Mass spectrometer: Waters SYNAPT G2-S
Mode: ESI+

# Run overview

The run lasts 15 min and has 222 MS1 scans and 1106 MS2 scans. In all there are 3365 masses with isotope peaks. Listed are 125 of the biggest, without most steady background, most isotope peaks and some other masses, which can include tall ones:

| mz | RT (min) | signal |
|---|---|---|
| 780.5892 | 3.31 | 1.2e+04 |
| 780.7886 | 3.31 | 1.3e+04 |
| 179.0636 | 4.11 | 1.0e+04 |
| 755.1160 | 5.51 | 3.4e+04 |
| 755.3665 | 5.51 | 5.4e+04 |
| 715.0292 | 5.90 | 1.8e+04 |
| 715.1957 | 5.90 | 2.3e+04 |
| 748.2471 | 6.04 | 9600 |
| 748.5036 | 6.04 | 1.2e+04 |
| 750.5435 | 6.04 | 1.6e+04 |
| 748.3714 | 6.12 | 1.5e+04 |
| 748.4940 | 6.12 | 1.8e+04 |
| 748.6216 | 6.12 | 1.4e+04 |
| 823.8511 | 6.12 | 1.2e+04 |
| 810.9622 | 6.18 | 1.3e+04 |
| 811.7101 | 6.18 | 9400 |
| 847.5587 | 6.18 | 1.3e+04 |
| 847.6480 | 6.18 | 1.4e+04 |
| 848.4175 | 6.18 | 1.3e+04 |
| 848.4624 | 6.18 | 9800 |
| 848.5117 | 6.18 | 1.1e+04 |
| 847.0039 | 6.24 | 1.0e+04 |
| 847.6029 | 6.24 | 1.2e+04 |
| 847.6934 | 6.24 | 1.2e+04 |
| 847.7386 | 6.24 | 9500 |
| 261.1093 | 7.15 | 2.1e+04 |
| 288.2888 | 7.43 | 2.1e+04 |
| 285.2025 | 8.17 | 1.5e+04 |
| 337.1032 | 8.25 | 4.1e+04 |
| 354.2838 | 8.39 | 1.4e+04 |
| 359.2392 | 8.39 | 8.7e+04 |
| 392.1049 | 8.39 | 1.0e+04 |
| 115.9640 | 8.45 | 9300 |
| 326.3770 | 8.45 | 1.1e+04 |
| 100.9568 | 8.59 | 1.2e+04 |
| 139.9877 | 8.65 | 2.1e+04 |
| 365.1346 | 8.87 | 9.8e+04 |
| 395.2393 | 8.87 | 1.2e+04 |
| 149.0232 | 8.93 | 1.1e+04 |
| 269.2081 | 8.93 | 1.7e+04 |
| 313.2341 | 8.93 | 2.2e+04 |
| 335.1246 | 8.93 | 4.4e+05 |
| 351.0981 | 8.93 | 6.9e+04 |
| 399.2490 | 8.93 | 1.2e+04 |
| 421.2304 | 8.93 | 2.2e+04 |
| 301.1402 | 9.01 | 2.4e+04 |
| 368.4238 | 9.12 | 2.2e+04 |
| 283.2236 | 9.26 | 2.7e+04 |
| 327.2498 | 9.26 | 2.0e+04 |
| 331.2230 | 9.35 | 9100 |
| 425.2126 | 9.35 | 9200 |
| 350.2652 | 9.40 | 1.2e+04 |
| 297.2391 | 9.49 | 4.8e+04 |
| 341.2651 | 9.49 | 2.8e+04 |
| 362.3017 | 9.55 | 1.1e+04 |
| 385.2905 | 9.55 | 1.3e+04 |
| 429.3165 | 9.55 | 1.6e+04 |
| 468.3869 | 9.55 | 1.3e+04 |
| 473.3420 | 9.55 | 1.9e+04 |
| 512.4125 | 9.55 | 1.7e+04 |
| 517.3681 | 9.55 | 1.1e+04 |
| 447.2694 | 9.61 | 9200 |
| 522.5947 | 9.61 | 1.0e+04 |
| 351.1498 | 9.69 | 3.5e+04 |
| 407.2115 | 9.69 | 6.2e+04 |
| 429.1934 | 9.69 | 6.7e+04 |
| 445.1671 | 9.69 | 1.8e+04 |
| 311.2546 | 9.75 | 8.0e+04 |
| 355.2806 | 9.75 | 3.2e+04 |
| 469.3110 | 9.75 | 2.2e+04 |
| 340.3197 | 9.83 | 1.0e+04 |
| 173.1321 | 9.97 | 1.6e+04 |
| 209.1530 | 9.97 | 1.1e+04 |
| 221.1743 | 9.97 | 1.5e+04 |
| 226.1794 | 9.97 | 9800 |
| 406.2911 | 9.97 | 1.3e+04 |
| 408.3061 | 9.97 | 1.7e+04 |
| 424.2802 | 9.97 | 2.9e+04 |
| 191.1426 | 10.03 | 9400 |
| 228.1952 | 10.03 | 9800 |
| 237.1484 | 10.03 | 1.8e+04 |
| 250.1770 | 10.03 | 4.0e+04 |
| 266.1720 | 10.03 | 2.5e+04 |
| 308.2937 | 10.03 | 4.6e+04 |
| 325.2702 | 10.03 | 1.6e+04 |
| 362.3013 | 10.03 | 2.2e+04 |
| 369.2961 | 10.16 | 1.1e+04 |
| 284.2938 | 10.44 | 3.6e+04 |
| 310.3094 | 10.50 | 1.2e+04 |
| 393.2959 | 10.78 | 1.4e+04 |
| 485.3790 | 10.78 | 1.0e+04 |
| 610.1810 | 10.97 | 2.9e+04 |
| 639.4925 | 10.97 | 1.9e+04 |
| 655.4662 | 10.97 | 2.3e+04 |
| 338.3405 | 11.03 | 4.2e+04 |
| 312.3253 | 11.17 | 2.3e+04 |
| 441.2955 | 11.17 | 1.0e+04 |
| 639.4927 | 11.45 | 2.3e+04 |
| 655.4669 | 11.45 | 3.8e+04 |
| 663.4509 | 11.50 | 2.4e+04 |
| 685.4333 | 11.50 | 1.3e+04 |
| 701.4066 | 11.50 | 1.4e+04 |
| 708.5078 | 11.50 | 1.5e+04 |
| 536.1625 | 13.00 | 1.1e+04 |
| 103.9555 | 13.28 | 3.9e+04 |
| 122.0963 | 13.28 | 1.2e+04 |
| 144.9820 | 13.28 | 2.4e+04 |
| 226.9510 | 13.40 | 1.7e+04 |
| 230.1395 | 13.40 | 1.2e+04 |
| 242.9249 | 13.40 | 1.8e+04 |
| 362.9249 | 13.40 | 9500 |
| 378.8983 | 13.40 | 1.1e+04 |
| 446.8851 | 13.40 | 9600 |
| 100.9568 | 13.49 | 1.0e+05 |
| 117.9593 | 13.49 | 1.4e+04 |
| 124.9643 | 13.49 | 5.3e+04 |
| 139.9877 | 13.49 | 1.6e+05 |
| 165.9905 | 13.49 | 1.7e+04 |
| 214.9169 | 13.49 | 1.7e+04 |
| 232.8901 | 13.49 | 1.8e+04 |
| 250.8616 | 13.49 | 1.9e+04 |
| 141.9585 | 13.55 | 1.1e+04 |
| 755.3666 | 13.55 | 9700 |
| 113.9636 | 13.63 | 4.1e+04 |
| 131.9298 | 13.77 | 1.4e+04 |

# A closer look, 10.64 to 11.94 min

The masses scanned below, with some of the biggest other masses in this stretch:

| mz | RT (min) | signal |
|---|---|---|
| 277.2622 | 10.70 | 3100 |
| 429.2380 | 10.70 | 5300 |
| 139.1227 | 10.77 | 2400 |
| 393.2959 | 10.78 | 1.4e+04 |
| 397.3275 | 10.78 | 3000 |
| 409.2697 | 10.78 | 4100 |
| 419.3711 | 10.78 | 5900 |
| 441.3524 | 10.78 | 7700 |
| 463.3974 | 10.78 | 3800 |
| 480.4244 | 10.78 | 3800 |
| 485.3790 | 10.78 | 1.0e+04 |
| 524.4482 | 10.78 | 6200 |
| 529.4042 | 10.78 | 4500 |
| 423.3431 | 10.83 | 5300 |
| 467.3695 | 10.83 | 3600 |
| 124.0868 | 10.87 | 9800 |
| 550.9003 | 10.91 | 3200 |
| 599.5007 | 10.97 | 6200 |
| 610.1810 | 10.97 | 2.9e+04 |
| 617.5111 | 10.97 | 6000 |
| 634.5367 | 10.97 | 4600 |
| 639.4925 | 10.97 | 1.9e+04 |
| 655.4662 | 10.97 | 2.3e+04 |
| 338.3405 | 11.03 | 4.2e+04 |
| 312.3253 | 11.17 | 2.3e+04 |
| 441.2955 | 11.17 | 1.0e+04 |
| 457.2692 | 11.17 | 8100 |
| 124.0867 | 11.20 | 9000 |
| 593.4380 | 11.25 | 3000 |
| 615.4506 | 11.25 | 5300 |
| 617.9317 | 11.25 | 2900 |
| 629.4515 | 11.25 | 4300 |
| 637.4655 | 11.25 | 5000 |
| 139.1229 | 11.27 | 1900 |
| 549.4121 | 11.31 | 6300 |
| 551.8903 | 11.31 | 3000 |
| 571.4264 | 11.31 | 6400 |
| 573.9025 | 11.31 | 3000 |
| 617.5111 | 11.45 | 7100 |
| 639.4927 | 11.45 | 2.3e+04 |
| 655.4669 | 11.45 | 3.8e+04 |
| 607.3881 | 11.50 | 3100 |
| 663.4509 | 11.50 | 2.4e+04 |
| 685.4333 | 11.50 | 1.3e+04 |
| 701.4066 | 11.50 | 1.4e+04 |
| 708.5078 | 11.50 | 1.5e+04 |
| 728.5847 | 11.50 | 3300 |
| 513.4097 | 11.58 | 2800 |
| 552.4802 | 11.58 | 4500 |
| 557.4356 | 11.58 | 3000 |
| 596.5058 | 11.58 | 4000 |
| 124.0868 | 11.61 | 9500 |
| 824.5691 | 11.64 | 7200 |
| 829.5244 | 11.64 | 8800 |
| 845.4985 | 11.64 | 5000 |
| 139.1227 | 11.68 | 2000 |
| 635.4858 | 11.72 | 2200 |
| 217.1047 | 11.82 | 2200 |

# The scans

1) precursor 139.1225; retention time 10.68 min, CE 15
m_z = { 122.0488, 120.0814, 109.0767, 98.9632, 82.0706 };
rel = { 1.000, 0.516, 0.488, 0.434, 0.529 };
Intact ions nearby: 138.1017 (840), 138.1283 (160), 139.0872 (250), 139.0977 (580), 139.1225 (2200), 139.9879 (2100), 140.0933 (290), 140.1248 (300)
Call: Tentative composition C8H15N2+. Much of the strong signal is not assigned to this ion.

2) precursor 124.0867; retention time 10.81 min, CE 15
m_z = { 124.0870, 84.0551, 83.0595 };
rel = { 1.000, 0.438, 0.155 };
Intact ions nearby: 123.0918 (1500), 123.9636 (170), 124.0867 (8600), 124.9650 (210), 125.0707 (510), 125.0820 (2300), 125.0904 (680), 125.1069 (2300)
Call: Composition C6H10N3+; not identified further. This scan alone may not settle the call. Confidence 0.93.
Assigned peaks:
m/z 83.0595 C4H7N2+ (loss of C2H3N)
m/z 84.0551 C3H6N3+ (loss of C3H4)
m/z 124.0870 C6H10N3+ precursor

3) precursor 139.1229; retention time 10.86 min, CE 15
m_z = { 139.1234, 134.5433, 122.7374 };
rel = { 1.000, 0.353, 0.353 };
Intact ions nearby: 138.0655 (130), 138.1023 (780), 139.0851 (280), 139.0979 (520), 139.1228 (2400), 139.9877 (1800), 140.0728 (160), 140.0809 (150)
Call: Tentative composition C8H15N2+. This scan alone may not settle the call.

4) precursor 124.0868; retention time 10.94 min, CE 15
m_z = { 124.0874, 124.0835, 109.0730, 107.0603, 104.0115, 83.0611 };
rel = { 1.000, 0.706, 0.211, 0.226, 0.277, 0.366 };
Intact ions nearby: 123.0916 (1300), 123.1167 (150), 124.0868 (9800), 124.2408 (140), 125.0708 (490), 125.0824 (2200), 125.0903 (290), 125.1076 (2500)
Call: Composition C6H10N3+; not identified further. Confidence 1.00.
Assigned peaks:
m/z 83.0611 C4H7N2+ (loss of C2H3N)
m/z 107.0603 C6H7N2+ (loss of NH3)
m/z 124.0874 C6H10N3+ precursor

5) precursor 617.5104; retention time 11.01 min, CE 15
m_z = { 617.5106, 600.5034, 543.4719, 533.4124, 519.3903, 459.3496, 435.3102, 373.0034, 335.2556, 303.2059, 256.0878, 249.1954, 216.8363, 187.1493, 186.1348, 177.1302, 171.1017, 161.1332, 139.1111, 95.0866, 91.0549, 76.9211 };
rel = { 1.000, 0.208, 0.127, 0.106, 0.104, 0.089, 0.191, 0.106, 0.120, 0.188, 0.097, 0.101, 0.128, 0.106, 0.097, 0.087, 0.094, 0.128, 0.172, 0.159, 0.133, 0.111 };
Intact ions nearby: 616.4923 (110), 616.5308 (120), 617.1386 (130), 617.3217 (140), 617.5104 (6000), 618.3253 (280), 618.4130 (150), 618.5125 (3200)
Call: Tentative composition C39H69O5+.

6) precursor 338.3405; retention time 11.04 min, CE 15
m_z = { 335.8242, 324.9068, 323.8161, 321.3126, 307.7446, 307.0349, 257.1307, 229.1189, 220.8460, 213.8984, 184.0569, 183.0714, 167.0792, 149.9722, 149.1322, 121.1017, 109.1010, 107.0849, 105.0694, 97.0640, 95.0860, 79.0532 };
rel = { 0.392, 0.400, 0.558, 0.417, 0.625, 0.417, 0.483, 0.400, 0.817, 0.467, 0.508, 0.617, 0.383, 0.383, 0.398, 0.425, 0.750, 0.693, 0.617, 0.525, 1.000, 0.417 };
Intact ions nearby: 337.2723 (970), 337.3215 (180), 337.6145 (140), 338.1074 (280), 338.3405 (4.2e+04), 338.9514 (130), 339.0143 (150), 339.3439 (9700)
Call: Tentative composition C22H44NO+. Much of the strong signal is not assigned to this ion.

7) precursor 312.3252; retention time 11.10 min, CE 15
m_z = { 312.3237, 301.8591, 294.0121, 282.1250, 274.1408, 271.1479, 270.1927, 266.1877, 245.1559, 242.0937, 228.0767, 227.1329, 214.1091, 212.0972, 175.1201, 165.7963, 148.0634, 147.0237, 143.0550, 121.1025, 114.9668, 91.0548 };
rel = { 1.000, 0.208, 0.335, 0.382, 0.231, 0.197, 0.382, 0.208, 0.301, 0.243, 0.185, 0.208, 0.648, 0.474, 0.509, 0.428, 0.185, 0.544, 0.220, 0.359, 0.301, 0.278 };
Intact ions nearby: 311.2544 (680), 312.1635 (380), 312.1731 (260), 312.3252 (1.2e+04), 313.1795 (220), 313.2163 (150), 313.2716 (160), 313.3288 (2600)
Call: Tentative composition C20H42NO+. This scan alone may not settle the call. Much of the strong signal is not assigned to this ion.

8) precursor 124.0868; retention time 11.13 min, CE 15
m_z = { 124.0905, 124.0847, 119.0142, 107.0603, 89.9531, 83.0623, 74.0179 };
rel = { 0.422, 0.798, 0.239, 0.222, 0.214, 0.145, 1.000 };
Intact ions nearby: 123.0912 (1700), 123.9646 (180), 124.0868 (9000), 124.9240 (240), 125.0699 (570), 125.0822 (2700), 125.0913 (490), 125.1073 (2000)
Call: Tentative composition C6H10N3+.

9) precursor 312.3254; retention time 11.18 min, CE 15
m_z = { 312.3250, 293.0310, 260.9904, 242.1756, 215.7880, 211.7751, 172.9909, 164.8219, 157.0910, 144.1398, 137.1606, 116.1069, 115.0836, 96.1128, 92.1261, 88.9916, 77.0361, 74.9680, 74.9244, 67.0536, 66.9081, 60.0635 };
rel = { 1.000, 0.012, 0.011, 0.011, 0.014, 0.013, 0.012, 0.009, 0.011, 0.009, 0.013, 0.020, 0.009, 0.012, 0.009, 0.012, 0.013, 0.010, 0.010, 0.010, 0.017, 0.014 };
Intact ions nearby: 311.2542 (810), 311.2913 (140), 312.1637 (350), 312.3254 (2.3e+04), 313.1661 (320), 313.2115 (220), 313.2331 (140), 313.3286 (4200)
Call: Tentative composition C20H42NO+.

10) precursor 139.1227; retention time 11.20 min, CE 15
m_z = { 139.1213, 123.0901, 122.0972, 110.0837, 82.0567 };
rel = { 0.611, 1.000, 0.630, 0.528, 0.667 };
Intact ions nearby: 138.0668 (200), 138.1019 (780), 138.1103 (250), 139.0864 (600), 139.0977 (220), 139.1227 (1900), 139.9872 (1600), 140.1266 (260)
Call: Composition C8H15N2+; not identified further. The spectrum may be mixed.

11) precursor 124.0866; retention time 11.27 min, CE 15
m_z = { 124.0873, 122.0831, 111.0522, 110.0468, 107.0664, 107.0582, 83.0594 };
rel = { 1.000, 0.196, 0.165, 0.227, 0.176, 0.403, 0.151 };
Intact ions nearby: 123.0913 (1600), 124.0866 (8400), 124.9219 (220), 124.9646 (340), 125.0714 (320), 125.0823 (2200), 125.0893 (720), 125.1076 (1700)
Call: Tentative composition C6H10N3+.

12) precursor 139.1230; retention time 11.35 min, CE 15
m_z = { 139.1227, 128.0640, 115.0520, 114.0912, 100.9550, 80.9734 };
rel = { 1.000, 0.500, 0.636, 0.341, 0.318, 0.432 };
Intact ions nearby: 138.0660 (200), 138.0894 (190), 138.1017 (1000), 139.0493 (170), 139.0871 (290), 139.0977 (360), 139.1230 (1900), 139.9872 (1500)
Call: Tentative composition C8H15N2+.

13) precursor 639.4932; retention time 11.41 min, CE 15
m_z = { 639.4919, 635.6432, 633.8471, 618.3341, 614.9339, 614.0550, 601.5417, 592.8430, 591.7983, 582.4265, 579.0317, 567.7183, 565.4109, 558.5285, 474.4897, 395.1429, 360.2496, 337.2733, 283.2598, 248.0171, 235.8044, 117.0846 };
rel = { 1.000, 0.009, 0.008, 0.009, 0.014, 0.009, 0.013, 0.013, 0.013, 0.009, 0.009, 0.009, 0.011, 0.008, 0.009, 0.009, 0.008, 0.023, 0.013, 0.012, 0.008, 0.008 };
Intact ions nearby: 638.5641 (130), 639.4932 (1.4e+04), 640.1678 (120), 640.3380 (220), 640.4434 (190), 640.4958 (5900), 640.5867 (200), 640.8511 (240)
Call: Unknown.

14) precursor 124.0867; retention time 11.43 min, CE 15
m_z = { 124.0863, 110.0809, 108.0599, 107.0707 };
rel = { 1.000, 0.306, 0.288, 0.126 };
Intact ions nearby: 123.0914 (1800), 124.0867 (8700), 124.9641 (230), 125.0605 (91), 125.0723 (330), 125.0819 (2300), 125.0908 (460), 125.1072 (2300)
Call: C6H10N3+; most likely C6H9N3 as [M+H]+. No structure assigned.

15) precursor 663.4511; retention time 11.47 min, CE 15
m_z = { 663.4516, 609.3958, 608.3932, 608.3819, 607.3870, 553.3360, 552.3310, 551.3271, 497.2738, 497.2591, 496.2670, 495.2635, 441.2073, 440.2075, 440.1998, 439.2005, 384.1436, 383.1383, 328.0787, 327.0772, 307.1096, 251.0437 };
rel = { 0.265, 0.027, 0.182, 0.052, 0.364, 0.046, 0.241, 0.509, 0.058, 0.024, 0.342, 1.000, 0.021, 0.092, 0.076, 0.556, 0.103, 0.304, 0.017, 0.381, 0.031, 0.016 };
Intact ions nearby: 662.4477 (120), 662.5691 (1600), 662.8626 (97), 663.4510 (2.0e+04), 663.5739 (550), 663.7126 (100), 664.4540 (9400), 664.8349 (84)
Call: Tris(2,4-di-tert-butylphenyl)phosphate, C42H63O4P, [M+H]+, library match (level 2). SMILES c1(OP(=O)(Oc2ccc(C(C)(C)C)cc2C(C)(C)C)Oc2ccc(C(C)(C)C)cc2C(C)(C)C)ccc(C(C)(C)C)cc1C(C)(C)C Regioisomers cannot be ruled out by MS2.
Assigned peaks:
m/z 327.0772 C18H16O4P+
m/z 495.2635 C30H40O4P+
m/z 551.3271 C34H48O4P+
m/z 663.4516 C42H64O4P+ precursor

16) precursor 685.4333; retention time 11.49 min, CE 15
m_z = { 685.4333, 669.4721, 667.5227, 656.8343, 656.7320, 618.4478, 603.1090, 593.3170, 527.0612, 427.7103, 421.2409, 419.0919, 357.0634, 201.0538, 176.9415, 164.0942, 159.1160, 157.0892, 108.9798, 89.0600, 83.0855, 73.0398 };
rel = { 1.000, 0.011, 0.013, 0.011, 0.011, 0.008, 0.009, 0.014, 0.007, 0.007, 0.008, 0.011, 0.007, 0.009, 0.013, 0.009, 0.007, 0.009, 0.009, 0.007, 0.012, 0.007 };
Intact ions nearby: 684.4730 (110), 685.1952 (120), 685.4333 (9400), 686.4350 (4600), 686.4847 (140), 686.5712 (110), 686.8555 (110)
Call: Appears at about the same time as scan 15, and the two masses fit one molecule, C42H63O4P, as [M+H]+ there and [M+Na]+ here. That would make the ion C42H63NaO4P+.

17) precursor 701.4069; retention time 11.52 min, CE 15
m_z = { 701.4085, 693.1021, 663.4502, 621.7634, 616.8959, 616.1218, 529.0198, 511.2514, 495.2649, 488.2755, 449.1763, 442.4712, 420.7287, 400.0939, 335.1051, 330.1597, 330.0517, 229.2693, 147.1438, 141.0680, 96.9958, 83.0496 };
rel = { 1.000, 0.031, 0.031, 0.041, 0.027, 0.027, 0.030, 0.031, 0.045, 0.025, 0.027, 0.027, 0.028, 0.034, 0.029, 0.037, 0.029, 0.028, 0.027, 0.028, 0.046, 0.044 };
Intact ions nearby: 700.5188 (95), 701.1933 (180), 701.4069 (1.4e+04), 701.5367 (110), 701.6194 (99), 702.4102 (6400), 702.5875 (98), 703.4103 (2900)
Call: Elutes with scan 15, and together they fit one molecule, C42H63O4P, as [M+H]+ there and [M+K]+ here. That would make the ion C42H63KO4P+.

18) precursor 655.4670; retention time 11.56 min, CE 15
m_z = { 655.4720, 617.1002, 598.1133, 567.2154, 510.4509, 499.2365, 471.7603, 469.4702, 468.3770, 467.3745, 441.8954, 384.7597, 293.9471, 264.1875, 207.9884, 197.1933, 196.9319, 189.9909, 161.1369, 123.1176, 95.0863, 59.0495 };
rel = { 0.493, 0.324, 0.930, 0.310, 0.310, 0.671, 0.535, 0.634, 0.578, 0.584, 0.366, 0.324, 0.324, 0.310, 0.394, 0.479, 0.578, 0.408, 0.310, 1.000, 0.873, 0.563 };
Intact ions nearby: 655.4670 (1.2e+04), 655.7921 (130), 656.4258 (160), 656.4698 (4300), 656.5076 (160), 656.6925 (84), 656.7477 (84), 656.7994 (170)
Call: No annotation.

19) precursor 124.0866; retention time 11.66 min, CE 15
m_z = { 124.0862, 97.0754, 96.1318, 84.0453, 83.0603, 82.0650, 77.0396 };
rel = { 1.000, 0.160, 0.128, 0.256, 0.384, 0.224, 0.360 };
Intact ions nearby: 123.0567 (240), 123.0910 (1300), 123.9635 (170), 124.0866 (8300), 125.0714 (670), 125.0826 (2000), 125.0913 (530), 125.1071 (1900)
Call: Composition C6H10N3+; not identified further. Confidence 0.99.
Assigned peaks:
m/z 82.0650 C5H8N+ (loss of CH2N2)
m/z 83.0603 C4H7N2+ (loss of C2H3N)
m/z 97.0754 C5H9N2+ (loss of HCN)
m/z 124.0862 C6H10N3+ precursor

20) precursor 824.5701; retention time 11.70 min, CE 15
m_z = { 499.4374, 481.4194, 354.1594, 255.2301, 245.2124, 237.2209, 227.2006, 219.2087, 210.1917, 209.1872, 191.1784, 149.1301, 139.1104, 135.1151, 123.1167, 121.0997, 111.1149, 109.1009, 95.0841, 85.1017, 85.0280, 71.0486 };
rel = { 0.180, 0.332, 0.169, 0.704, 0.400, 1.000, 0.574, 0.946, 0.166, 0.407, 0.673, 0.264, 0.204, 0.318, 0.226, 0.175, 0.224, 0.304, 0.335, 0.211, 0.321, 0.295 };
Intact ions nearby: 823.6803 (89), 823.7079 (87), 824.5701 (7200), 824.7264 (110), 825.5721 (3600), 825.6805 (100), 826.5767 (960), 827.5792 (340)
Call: Not annotated.

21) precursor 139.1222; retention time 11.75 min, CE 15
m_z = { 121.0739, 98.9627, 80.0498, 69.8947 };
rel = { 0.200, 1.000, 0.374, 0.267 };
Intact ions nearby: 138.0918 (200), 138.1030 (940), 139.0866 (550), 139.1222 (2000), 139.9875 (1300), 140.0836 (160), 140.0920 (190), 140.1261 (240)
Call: Tentative composition C8H15N2+. Much of the strong signal is not assigned to this ion.

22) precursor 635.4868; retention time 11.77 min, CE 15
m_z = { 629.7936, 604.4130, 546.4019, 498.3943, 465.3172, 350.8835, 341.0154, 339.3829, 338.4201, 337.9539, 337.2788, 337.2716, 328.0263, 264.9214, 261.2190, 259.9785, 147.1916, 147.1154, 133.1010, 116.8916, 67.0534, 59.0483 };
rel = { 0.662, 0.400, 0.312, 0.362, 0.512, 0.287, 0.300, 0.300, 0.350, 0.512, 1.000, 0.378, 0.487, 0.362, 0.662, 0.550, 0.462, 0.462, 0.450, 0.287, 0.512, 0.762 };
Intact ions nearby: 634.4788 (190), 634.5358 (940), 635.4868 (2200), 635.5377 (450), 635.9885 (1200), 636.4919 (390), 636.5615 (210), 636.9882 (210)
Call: Likely multiply charged ion. Another ion of the same compound would help confirm this. Confidence 0.90. The spectrum may be mixed.

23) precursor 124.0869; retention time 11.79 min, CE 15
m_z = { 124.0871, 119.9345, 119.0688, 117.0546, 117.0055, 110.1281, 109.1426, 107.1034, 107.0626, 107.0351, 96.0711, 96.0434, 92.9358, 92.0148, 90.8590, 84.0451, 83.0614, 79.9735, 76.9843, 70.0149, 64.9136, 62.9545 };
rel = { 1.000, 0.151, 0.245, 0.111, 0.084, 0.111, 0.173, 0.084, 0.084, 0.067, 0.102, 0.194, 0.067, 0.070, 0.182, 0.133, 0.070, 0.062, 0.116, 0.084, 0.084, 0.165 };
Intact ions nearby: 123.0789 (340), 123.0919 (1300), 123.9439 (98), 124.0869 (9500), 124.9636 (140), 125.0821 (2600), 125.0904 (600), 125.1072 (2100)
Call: Composition C6H10N3+; not identified further. This scan alone may not settle the call. Much of the strong signal is not assigned to this ion.

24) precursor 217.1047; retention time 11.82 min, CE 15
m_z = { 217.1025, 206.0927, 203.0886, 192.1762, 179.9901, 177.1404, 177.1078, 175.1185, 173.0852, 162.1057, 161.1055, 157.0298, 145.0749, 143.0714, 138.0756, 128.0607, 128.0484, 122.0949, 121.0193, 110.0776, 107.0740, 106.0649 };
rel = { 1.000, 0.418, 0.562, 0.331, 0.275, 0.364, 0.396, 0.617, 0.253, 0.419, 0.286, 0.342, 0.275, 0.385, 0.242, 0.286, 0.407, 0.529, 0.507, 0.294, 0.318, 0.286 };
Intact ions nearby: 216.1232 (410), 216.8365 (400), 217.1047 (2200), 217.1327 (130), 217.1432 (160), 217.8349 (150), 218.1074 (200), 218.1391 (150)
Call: Not annotated.

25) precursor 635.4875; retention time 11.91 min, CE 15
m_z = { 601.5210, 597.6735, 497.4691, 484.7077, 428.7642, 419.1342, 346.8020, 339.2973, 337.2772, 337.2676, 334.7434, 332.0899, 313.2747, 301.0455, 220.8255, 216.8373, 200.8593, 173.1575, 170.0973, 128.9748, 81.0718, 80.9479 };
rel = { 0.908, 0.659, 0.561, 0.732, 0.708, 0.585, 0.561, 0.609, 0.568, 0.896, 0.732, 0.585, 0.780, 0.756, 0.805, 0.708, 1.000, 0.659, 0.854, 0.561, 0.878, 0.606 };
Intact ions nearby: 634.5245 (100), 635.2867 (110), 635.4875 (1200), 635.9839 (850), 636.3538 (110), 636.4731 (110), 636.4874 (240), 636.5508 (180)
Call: Likely multiply charged ion. Another ion of the same compound would help confirm this. Confidence 0.90. The spectrum may be mixed.

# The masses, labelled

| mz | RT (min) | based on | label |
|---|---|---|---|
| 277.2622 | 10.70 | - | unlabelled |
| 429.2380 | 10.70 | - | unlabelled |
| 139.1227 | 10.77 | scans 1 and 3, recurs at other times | tentatively C8H15N2+ (the spectrum may be mixed) (perhaps background, or a peak's tail) |
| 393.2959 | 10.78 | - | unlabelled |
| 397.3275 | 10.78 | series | probably an ethoxylated polymer, in a series 44.026 Da apart in neutral mass |
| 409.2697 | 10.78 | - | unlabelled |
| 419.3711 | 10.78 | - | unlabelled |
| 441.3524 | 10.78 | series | probably an ethoxylated polymer, in a series 44.026 Da apart in neutral mass |
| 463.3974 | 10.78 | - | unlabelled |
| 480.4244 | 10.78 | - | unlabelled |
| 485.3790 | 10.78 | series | probably an ethoxylated polymer, in a series 44.026 Da apart in neutral mass |
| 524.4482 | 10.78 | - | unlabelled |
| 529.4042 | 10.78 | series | probably an ethoxylated polymer, in a series 44.026 Da apart in neutral mass |
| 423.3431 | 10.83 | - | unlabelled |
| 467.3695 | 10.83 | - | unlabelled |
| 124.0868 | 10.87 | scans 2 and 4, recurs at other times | probably C6H10N3+ (perhaps background, or a peak's tail) |
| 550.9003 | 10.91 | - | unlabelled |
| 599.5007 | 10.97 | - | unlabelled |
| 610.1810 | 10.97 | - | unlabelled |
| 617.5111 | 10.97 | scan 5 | tentatively C39H69O5+, which with 639.4925, 634.5367 and 655.4662 fits [M+H]+ of C39H68O5 |
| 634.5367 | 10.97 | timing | probably [M+NH4]+ of the molecule that gives 617.5111 (tentatively C39H68O5) |
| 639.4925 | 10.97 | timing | probably [M+Na]+ of the molecule that gives 617.5111 (tentatively C39H68O5) |
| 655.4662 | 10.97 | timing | probably [M+K]+ of the molecule that gives 617.5111 (tentatively C39H68O5) |
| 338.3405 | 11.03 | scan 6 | tentatively C22H44NO+ (the spectrum may be mixed) |
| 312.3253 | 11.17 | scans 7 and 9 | tentatively C20H42NO+ (the spectrum may be mixed) |
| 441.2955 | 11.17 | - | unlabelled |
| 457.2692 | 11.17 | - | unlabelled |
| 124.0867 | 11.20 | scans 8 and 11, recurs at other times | tentatively C6H10N3+ (perhaps background, or a peak's tail) |
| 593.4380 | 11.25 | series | probably an ethoxylated polymer, in a series 44.026 Da apart in neutral mass |
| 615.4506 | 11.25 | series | probably an ethoxylated polymer, in a series 44.026 Da apart in neutral mass |
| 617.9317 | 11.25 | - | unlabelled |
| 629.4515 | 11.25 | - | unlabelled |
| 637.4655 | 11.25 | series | probably an ethoxylated polymer, in a series 44.026 Da apart in neutral mass |
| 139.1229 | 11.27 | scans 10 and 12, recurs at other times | probably C8H15N2+ (the spectrum may be mixed) (perhaps background, or a peak's tail) |
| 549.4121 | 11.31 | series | probably an ethoxylated polymer, in a series 44.026 Da apart in neutral mass |
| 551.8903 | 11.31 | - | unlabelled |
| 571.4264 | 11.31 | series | probably an ethoxylated polymer, in a series 44.026 Da apart in neutral mass |
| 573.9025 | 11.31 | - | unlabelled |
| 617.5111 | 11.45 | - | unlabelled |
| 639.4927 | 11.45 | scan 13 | unlabelled |
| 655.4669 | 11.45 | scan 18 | unlabelled |
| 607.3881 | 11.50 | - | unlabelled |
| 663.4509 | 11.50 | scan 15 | putatively Tris(2,4-di-tert-butylphenyl)phosphate, C42H63O4P [M+H]+, usually a lab contaminant |
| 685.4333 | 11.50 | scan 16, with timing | probably [M+Na]+ of the molecule that gives 663.4509 (putatively Tris(2,4-di-tert-butylphenyl)phosphate), usually a lab contaminant |
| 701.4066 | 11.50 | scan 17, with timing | probably [M+K]+ of the molecule that gives 663.4509 (putatively Tris(2,4-di-tert-butylphenyl)phosphate), usually a lab contaminant |
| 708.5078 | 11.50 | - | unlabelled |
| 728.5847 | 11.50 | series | probably an ethoxylated polymer, in a series 44.026 Da apart in neutral mass |
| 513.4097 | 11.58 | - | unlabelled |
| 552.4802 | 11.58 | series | probably an ethoxylated polymer, in a series 44.026 Da apart in neutral mass |
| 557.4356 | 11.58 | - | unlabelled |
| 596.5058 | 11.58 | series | probably an ethoxylated polymer, in a series 44.026 Da apart in neutral mass |
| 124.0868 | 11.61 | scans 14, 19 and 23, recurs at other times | probably C6H9N3 [M+H]+ (perhaps background, or a peak's tail) |
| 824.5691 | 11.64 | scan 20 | unlabelled |
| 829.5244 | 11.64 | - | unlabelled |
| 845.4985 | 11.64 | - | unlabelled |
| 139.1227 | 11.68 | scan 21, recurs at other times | tentatively C8H15N2+ (the spectrum may be mixed) (perhaps background, or a peak's tail) |
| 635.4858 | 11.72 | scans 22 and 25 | probably a multiply charged ion |
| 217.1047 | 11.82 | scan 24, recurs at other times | unlabelled (perhaps background, or a peak's tail) |

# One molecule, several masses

- At 10.97 min, 4 masses probably come from one molecule, C39H68O5: 617.5111 [M+H]+, 639.4925 [M+Na]+, 634.5367 [M+NH4]+ and 655.4662 [M+K]+.
- At 11.50 min, 3 masses probably come from one molecule, putatively Tris(2,4-di-tert-butylphenyl)phosphate (C42H63O4P), usually a lab contaminant: 663.4509 [M+H]+, 685.4333 [M+Na]+ and 701.4066 [M+K]+.